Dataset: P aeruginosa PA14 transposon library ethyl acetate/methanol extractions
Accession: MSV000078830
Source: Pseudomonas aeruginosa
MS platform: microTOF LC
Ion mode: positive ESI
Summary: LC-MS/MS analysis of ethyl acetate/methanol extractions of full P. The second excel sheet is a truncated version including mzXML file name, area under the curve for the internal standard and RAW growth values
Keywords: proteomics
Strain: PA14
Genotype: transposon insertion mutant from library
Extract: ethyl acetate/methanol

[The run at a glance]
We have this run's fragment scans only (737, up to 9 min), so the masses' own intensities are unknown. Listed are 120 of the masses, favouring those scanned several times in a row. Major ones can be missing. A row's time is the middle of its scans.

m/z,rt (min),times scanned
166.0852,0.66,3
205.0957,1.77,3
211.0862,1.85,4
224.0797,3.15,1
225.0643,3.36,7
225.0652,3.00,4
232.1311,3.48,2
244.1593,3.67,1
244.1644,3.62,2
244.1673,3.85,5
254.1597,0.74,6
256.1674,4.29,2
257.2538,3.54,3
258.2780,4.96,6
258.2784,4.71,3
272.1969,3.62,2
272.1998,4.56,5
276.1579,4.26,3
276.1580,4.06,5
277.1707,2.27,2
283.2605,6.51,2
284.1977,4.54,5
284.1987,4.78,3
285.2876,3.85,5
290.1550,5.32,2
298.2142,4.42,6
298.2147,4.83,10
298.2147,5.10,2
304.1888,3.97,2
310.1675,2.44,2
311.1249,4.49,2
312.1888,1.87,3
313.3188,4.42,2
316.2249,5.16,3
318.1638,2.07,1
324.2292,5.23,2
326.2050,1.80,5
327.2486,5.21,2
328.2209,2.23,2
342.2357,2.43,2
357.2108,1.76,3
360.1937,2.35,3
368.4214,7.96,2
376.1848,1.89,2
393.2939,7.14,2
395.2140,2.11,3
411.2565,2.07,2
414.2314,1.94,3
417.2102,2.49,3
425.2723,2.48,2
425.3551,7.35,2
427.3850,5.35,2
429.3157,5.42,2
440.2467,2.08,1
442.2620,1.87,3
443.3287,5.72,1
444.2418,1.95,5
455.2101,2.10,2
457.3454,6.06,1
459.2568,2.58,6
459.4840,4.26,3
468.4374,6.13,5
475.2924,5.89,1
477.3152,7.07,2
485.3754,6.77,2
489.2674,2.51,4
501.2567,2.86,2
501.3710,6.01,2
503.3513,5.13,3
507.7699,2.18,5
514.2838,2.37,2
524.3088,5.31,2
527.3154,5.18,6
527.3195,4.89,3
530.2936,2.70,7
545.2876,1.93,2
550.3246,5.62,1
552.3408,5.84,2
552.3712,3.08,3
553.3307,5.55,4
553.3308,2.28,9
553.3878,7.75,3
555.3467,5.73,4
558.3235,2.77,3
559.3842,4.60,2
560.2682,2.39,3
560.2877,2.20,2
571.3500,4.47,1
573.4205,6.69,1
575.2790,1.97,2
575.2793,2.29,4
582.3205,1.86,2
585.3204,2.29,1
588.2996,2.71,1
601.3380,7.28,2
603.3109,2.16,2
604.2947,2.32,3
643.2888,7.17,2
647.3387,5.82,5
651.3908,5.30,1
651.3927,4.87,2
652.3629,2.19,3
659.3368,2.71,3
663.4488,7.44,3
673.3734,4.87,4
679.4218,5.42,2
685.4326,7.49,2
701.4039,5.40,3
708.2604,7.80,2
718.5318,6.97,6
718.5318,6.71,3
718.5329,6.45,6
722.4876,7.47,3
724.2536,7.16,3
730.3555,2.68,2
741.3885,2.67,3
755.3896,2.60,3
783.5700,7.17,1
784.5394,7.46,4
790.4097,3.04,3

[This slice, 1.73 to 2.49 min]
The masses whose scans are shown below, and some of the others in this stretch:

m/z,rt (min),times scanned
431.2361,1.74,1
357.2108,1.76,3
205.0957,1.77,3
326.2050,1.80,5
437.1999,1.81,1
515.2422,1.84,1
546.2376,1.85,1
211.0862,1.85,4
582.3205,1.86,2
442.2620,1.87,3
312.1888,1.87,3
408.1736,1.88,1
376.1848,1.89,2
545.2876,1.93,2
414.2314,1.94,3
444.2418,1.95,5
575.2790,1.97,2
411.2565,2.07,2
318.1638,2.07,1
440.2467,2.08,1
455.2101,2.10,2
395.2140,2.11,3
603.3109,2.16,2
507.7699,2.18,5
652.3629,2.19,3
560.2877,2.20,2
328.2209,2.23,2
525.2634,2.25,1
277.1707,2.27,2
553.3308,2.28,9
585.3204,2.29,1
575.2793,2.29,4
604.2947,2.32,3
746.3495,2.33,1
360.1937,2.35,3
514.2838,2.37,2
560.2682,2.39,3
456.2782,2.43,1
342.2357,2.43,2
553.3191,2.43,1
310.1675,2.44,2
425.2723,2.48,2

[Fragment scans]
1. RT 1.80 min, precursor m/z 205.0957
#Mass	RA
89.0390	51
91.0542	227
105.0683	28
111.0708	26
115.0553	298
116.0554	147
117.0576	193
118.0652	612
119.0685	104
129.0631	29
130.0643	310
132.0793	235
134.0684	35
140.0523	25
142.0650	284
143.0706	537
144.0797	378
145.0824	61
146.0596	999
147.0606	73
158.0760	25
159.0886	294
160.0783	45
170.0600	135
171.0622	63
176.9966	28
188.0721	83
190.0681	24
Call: Likely Tryptophan, NC(Cc1c[nH]c2ccccc12)C(=O)O (C11H12N2O2, [M+H]+). Likely class: Indoles and derivatives.
Structure candidates for C11H12N2O2 [M+H]+, most likely first:
  Tryptophan, NC(Cc1c[nH]c2ccccc12)C(=O)O (0.71)
  none of these (0.29)
Assigned peaks:
  188.0721: C11H10NO2+
  170.0600: C11H8NO+
  146.0596: C9H8NO+
  144.0797: C10H10N+
  142.0650: C10H8N+
  132.0793: C9H10N+
  130.0643: C9H8N+ indolylmethyl (quinolinium)
  118.0652: C8H8N+
  115.0553: C9H7+
  91.0542: C7H7+
  89.0390: C7H5+

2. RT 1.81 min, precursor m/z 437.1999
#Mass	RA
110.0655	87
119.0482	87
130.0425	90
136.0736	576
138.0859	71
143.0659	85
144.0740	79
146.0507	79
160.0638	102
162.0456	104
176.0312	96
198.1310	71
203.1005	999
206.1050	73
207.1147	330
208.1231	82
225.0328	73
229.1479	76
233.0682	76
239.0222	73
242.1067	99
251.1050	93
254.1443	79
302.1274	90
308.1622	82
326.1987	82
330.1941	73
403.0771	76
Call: C20H29N4O7+; most likely C20H28N4O7 as [M+H]+. No structure assigned. Likely class: Polypeptides. This scan alone may not settle the call.
Structure candidates for C20H28N4O7 [M+H]+, most likely first:
  CC(NC(=O)C(N)Cc1ccc(O)cc1)C(=O)N1CCCC1C(=O)NC(CO)C(=O)O (in silico) (0.08)
  CC(N)C(=O)NC(Cc1ccc(O)cc1)C(=O)N1CCCC1C(=O)NC(CO)C(=O)O (in silico) (0.05)
  none of these (0.87)
Assigned peaks:
  326.1987: C17H28NO5+
  308.1622: C15H22N3O4+
  302.1274: C19H16N3O+
  203.1005: C8H15N2O4+
  176.0312: C4H6N3O5+
  138.0859: C3H12N3O3+
  119.0482: C8H7O+

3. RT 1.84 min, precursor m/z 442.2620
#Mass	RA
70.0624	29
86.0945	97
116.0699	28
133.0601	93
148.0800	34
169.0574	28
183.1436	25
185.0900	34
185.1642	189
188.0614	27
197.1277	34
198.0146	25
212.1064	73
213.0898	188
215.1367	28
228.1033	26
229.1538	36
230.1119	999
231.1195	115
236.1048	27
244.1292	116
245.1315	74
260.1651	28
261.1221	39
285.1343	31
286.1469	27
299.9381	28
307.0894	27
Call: C20H36N5O6+; most likely C20H35N5O6 as [M+H]+. No structure assigned.
Structure candidates for C20H35N5O6 [M+H]+, most likely first:
  CCC(C)C(N)C(=O)NC(C(=O)N1CCCC1C(=O)NC(CC(N)=O)C(=O)O)C(C)C (in silico) (0.10)
  CC(C)CC(N)C(=O)NC(C(=O)N1CCCC1C(=O)NC(CC(N)=O)C(=O)O)C(C)C (in silico) (0.05)
  none of these (0.85)
Assigned peaks:
  244.1292: C10H18N3O4+
  213.0898: C14H13O2+
  212.1064: C14H14NO+
  185.1642: C10H21N2O+
  133.0601: C4H9N2O3+
  86.0945: C5H12N+

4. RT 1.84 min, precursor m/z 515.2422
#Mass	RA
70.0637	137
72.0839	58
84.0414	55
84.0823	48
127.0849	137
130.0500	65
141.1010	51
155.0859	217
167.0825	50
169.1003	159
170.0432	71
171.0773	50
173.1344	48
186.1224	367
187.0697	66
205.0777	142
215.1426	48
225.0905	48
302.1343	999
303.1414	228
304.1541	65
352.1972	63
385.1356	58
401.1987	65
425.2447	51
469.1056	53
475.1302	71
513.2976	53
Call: C21H35N6O9+; most likely C21H34N6O9 as [M+H]+. No structure assigned. This scan alone may not settle the call.
Structure candidates for C21H34N6O9 [M+H]+, most likely first:
  CC(C)C(NC(=O)C(N)CC(N)=O)C(=O)N1CCCC1C(=O)NCC(=O)NC(CCC(=O)O)C(=O)O (in silico) (0.15)
  none of these (0.85)
Assigned peaks:
  302.1343: C12H20N3O6+
  215.1426: C15H19O+
  205.0777: C14H9N2+
  173.1344: C13H17+
  171.0773: C7H11N2O3+
  169.1003: C13H13+
  167.0825: C8H11N2O2+
  155.0859: C12H11+
  130.0500: C5H8NO3+
  84.0823: C5H10N+
  70.0637: C4H8N+

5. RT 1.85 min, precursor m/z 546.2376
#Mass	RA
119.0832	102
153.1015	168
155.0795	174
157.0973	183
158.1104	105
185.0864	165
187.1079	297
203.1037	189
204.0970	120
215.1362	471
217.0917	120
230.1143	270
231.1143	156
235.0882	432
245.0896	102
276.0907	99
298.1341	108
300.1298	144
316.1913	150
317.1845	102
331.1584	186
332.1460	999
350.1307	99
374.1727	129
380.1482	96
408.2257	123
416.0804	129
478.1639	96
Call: C22H36N5O11+; most likely C22H35N5O11 as [M+H]+. No structure assigned. This scan alone may not settle the call.
Structure candidates for C22H35N5O11 [M+H]+, most likely first:
  CC(C)C(NC(=O)C(N)CC(=O)O)C(=O)N1CCCC1C(=O)NC(CO)C(=O)NC(CCC(=O)O)C(=O)O (in silico) (0.08)
  CC(C)C(N)C(=O)NC(CC(=O)O)C(=O)N1CCCC1C(=O)NC(CO)C(=O)NC(CCC(=O)O)C(=O)O (in silico) (0.03)
  none of these (0.89)
Assigned peaks:
  316.1913: C19H26NO3+
  235.0882: C15H11N2O+
  230.1143: C9H16N3O4+
  217.0917: C7H13N4O4+
  204.0970: C7H14N3O4+
  203.1037: C8H15N2O4+
  187.1079: C8H15N2O3+
  157.0973: C7H13N2O2+
  153.1015: C8H13N2O+
  119.0832: C4H11N2O2+

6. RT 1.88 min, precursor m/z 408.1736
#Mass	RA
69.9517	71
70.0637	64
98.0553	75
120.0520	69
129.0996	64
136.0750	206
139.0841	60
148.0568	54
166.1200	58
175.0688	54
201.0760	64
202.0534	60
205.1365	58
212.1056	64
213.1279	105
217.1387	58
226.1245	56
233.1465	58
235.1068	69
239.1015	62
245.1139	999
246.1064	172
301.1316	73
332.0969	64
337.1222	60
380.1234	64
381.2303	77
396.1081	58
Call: Tentatively Tyr-Pro-Glu, NC(Cc1ccc(O)cc1)C(=O)N1CCCC1C(=O)NC(CCC(=O)O)C(=O)O or a related isomer (C19H25N3O7, [M+H]+). This scan alone may not settle the call.
Assigned peaks:
  337.1222: C19H17N2O4+
  246.1064: C9H16N3O5+
  245.1139: C10H17N2O5+
  239.1015: C11H15N2O4+
  235.1068: C12H15N2O3+
  226.1245: C15H16NO+
  213.1279: C15H17O+
  212.1056: C14H14NO+
  201.0760: C9H13O5+
  166.1200: C5H16N3O3+
  136.0750: C8H10NO+
  70.0637: C4H8N+

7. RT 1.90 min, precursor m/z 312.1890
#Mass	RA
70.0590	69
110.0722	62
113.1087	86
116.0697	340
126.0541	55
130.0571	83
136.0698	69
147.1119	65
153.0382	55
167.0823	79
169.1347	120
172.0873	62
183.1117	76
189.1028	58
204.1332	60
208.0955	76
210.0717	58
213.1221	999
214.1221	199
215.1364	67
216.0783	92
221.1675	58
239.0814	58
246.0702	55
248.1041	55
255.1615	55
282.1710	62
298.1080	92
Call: Tentatively Val-pro-pro, CC(C)C(N)C(=O)N1CCCC1C(=O)N1CCCC1C(=O)O or a related isomer (C15H25N3O4, [M+H]+).
Structure candidates for C15H25N3O4 [M+H]+, most likely first:
  Val-pro-pro, CC(C)C(N)C(=O)N1CCCC1C(=O)N1CCCC1C(=O)O (0.43)
  none of these (0.57)
Assigned peaks:
  255.1615: C14H23O4+
  215.1364: C10H19N2O3+
  214.1221: C14H16NO+
  213.1221: C10H17N2O3+
  208.0955: C11H14NO3+
  204.1332: C8H18N3O3+
  183.1117: C9H15N2O2+
  169.1347: C9H17N2O+
  167.0823: C8H11N2O2+
  147.1119: C6H15N2O2+
  136.0698: C3H10N3O3+
  126.0541: C6H8NO2+
  116.0697: C5H10NO2+
  113.1087: C6H13N2+
  110.0722: C5H8N3+

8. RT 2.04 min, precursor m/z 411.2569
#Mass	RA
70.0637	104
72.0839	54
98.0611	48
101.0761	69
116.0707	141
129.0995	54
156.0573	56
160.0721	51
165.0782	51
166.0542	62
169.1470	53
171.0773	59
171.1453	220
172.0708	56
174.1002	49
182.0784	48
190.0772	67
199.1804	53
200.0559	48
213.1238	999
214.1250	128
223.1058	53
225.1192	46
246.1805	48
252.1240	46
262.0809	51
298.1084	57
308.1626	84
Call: C20H35N4O5+; most likely C20H34N4O5 as [M+H]+. No structure assigned.
Structure candidates for C20H34N4O5 [M+H]+, most likely first:
  CC(C)C(N)C(=O)NC(C(=O)N1CCCC1C(=O)N1CCCC1C(=O)O)C(C)C (0.48)
  none of these (0.52)
Assigned peaks:
  308.1626: C15H22N3O4+
  252.1240: C13H18NO4+
  246.1805: C11H24N3O3+
  225.1192: C6H17N4O5+
  213.1238: C10H17N2O3+
  200.0559: C8H10NO5+
  199.1804: C11H23N2O+
  182.0784: C4H12N3O5+
  172.0708: C6H10N3O3+
  171.0773: C7H11N2O3+
  160.0721: C5H10N3O3+
  116.0707: C5H10NO2+
  98.0611: C5H8NO+
  70.0637: C4H8N+

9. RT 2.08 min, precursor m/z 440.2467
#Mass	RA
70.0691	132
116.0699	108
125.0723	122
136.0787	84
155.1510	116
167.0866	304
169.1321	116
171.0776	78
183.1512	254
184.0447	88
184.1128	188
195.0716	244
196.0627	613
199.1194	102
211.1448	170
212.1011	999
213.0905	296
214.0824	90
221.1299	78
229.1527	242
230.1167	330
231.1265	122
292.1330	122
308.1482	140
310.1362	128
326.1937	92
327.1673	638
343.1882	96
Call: Best ion formula, uncertain: C26H34NO5+. May be an in-source fragment. Much of the strong signal is not assigned to this ion.

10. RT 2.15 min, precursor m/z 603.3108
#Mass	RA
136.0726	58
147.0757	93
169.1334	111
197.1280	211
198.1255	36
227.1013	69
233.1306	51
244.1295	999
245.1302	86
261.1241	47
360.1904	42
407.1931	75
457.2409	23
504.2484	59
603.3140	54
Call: [M+H]+ of C29H42N6O8; probably CC(C)C(N)C(=O)N1CCCC1C(=O)NC(Cc1ccc(O)cc1)C(=O)N1CCCC1C(=O)NC(CCC(N)=O)C(=O)O or a near isomer. Likely class: Polypeptides.
Assigned peaks:
  603.3140: C29H43N6O8+ (precursor)
  504.2484: C24H34N5O7+
  261.1241: C14H17N2O3+
  244.1295: C10H18N3O4+
  197.1280: C10H17N2O2+
  169.1334: C9H17N2O+
  147.0757: C5H11N2O3+
  136.0726: C3H10N3O3+

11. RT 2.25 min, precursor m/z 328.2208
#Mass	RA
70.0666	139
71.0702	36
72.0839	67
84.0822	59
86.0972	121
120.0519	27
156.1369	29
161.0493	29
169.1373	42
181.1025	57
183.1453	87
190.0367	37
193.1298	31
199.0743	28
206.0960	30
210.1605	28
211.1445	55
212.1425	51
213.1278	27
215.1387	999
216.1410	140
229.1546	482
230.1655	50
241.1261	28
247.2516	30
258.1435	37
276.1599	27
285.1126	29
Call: C16H30N3O4+; most likely C16H29N3O4 as [M+H]+. No structure assigned.
Structure candidates for C16H29N3O4 [M+H]+, most likely first:
  Ile-Pro-Val, CCC(C)C(N)C(=O)N1CCCC1C(=O)NC(C(=O)O)C(C)C (0.29)
  Leu-Pro-Val, CC(C)CC(N)C(=O)N1CCCC1C(=O)NC(C(=O)O)C(C)C (0.10)
  CCC(C)C(NC(=O)C1CCCN1C(=O)C(N)C(C)C)C(=O)O (0.03)
  none of these (0.58)
Assigned peaks:
  230.1655: C14H20N3+
  229.1546: C11H21N2O3+
  215.1387: C10H19N2O3+
  212.1425: C15H18N+
  211.1445: C11H19N2O2+
  181.1025: C14H13+
  86.0972: C5H12N+
  84.0822: C5H10N+
  70.0666: C4H8N+

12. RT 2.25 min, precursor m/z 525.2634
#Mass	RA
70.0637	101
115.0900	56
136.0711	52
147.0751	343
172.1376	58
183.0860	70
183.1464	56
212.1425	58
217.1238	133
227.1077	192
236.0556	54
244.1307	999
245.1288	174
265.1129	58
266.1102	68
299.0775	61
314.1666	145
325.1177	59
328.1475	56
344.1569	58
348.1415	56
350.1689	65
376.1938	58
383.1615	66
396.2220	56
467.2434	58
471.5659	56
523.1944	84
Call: Best ion formula, uncertain: C23H37N6O8+. This scan alone may not settle the call.
Assigned peaks:
  396.2220: C18H30N5O5+
  383.1615: C21H23N2O5+
  325.1177: C13H17N4O6+
  299.0775: C13H15O8+
  266.1102: C7H16N5O6+
  265.1129: C8H17N4O6+
  245.1288: C14H17N2O2+
  217.1238: C14H17O2+
  212.1425: C15H18N+
  136.0711: C3H10N3O3+
  70.0637: C4H8N+

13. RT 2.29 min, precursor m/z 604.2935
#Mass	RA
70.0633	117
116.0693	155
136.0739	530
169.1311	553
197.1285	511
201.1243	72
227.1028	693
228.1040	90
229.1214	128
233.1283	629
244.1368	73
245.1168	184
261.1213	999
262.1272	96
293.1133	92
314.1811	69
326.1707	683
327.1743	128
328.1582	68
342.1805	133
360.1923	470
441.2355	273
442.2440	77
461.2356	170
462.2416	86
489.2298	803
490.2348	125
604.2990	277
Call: [M+H]+ of C29H41N5O9; probably beta-casochemotide-1, CC(C)C(NC(=O)C1CCCN1C(=O)C(N)Cc1ccc(O)cc1)C(=O)NC(CCC(=O)O)C(=O)N1CCCC1C(=O)O or a near isomer. Likely class: Polypeptides.
Assigned peaks:
  604.2990: C29H42N5O9+ (precursor)
  489.2298: C24H33N4O7+
  461.2356: C23H33N4O6+
  293.1133: C14H17N2O5+
  245.1168: C15H17O3+
  233.1283: C13H17N2O2+
  229.1214: C15H17O2+
  227.1028: C10H15N2O4+
  201.1243: C9H17N2O3+
  197.1285: C10H17N2O2+
  70.0633: C4H8N+

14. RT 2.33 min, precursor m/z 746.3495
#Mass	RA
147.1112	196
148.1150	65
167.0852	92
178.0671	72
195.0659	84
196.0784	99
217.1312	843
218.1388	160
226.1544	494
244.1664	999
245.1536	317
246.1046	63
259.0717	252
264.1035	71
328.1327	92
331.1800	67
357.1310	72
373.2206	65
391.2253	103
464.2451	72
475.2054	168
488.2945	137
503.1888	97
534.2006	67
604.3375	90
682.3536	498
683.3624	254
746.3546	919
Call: Best ion formula, uncertain: C35H52N7O9S+. This scan alone may not settle the call.
Structure candidates for C35H51N7O9S [M+H]+, most likely first:
  CS(=O)CCC(NC(=O)C1CCC(=O)N1)C(=O)N1CCCC1C(=O)NC(Cc1ccccc1)C(=O)N1CCCC1C(=O)NC(CCCCN)C(=O)O (in silico) (0.12)
  none of these (0.88)
Assigned peaks:
  746.3546: C35H52N7O9S+ (precursor)
  244.1664: C11H22N3O3+
  226.1544: C11H20N3O2+

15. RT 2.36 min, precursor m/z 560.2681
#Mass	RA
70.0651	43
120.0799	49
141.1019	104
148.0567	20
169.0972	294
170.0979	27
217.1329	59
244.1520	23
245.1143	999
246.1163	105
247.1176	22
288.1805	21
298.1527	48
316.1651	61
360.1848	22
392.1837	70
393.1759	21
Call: [M+H]+ of C27H37N5O8; probably CC(N)C(=O)N1CCCC1C(=O)NC(Cc1ccccc1)C(=O)N1CCCC1C(=O)NC(CCC(=O)O)C(=O)O or a near isomer. Likely class: Polypeptides.
Assigned peaks:
  217.1329: C13H17N2O+
  169.0972: C8H13N2O2+
  141.1019: C7H13N2O+
  120.0799: C8H10N+
  70.0651: C4H8N+

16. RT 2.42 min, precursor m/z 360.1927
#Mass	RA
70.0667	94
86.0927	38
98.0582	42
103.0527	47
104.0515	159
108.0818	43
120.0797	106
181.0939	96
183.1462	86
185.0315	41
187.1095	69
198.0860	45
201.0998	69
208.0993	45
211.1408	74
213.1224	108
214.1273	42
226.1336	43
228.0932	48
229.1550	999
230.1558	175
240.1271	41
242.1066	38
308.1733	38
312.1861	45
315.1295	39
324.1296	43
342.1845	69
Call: C16H30N3O4S+; most likely C16H29N3O4S as [M+H]+. No structure assigned. This scan alone may not settle the call.
Structure candidates for C16H29N3O4S [M+H]+, most likely first:
  Met-Pro-Leu, CSCCC(N)C(=O)N1CCCC1C(=O)NC(CC(C)C)C(=O)O (0.12)
  Met-Pro-Ile, CCC(C)C(NC(=O)C1CCCN1C(=O)C(N)CCSC)C(=O)O (0.10)
  none of these (0.78)
Assigned peaks:
  342.1845: C16H28N3O3S+
  240.1271: C9H22NO4S+
  229.1550: C11H21N2O3+
  226.1336: C14H16N3+
  213.1224: C10H17N2O3+
  208.0993: C8H18NO3S+
  198.0860: C8H12N3O3+
  120.0797: C8H10N+
  108.0818: C7H10N+
  104.0515: C4H10NS+
  103.0527: C8H7+
  98.0582: C5H8NO+
  70.0667: C4H8N+

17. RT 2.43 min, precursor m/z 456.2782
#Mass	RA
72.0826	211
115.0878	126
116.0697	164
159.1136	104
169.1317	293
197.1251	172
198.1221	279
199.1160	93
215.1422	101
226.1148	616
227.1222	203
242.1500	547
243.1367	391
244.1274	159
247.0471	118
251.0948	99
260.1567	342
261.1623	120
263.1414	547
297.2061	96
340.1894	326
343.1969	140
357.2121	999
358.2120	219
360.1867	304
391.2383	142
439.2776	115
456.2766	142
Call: C21H38N5O6+; most likely C21H37N5O6 as [M+H]+. No structure assigned.
Structure candidates for C21H37N5O6 [M+H]+, most likely first:
  CC(C)CC(NC(=O)C(CCC(N)=O)NC(=O)C1CCCN1C(=O)C(N)C(C)C)C(=O)O (in silico) (0.07)
  CCC(C)C(NC(=O)C(CCC(N)=O)NC(=O)C1CCCN1C(=O)C(N)C(C)C)C(=O)O (in silico) (0.04)
  none of these (0.89)
Assigned peaks:
  456.2766: C21H38N5O6+ (precursor)
  391.2383: C20H31N4O4+
  360.1867: C14H26N5O6+
  357.2121: C16H29N4O5+
  343.1969: C15H27N4O5+
  247.0471: C10H7N4O4+
  242.1500: C11H20N3O3+
  227.1222: C7H19N2O6+
  226.1148: C5H16N5O5+
  215.1422: C15H19O+
  198.1221: C9H16N3O2+
  197.1251: C5H17N4O4+
  159.1136: C7H15N2O2+
  116.0697: C5H10NO2+
  115.0878: C5H11N2O+
  72.0826: C4H10N+

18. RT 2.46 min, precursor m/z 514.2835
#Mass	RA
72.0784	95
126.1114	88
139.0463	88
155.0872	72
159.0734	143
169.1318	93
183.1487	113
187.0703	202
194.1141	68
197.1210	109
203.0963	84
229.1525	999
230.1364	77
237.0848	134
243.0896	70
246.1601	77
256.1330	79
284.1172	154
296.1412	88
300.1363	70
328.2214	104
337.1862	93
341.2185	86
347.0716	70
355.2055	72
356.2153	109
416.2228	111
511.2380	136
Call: Best ion formula, uncertain: C23H40N5O8+. This scan alone may not settle the call.
Assigned peaks:
  284.1172: C7H18N5O7+
  256.1330: C16H18NO2+
  246.1601: C14H20N3O+
  230.1364: C11H20NO4+
  229.1525: C11H21N2O3+
  194.1141: C6H16N3O4+
  187.0703: C7H11N2O4+
  183.1487: C10H19N2O+
  155.0872: C12H11+

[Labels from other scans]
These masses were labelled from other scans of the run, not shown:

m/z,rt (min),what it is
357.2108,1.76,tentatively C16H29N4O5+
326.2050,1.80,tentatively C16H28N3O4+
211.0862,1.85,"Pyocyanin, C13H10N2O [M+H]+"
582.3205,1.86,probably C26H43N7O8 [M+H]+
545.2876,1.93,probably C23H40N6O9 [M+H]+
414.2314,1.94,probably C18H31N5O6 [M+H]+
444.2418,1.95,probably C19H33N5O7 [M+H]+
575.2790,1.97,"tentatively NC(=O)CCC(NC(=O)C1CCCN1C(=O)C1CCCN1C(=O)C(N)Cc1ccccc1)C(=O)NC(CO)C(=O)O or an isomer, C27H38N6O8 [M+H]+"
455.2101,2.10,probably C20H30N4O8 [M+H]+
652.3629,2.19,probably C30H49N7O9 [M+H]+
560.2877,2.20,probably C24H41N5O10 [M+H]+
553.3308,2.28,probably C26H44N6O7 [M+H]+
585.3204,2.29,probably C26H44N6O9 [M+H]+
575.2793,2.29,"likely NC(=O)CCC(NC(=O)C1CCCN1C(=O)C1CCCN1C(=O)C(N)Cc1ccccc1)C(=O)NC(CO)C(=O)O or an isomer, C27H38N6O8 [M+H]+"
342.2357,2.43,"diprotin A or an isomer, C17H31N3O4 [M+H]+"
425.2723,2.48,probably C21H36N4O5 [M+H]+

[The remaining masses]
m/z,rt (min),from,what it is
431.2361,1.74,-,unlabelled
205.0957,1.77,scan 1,"likely Tryptophan, C11H12N2O2 [M+H]+"
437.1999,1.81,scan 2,probably C20H28N4O7 [M+H]+
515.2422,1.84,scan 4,probably C21H34N6O9 [M+H]+
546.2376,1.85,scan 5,probably C22H35N5O11 [M+H]+
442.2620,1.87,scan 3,probably C20H35N5O6 [M+H]+
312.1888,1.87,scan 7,"tentatively Val-pro-pro or an isomer, C15H25N3O4 [M+H]+"
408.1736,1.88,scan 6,"tentatively Tyr-Pro-Glu or an isomer, C19H25N3O7 [M+H]+"
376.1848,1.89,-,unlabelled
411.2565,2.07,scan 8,probably C20H34N4O5 [M+H]+
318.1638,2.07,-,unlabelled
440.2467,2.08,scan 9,tentatively C26H34NO5+ (the spectrum may be mixed)
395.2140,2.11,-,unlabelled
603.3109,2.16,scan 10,"likely CC(C)C(N)C(=O)N1CCCC1C(=O)NC(Cc1ccc(O)cc1)C(=O)N1CCCC1C(=O)NC(CCC(N)=O)C(=O)O or an isomer, C29H42N6O8 [M+H]+"
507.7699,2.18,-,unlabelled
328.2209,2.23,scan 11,probably C16H29N3O4 [M+H]+
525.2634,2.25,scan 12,tentatively C23H37N6O8+
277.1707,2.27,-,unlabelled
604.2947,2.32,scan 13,"likely beta-casochemotide-1 or an isomer, C29H41N5O9 [M+H]+"
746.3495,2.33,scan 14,tentatively C35H52N7O9S+
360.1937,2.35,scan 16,probably C16H29N3O4S [M+H]+
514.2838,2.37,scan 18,tentatively C23H40N5O8+
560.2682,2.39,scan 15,"likely CC(N)C(=O)N1CCCC1C(=O)NC(Cc1ccccc1)C(=O)N1CCCC1C(=O)NC(CCC(=O)O)C(=O)O or an isomer, C27H37N5O8 [M+H]+"
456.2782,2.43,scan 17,probably C21H37N5O6 [M+H]+
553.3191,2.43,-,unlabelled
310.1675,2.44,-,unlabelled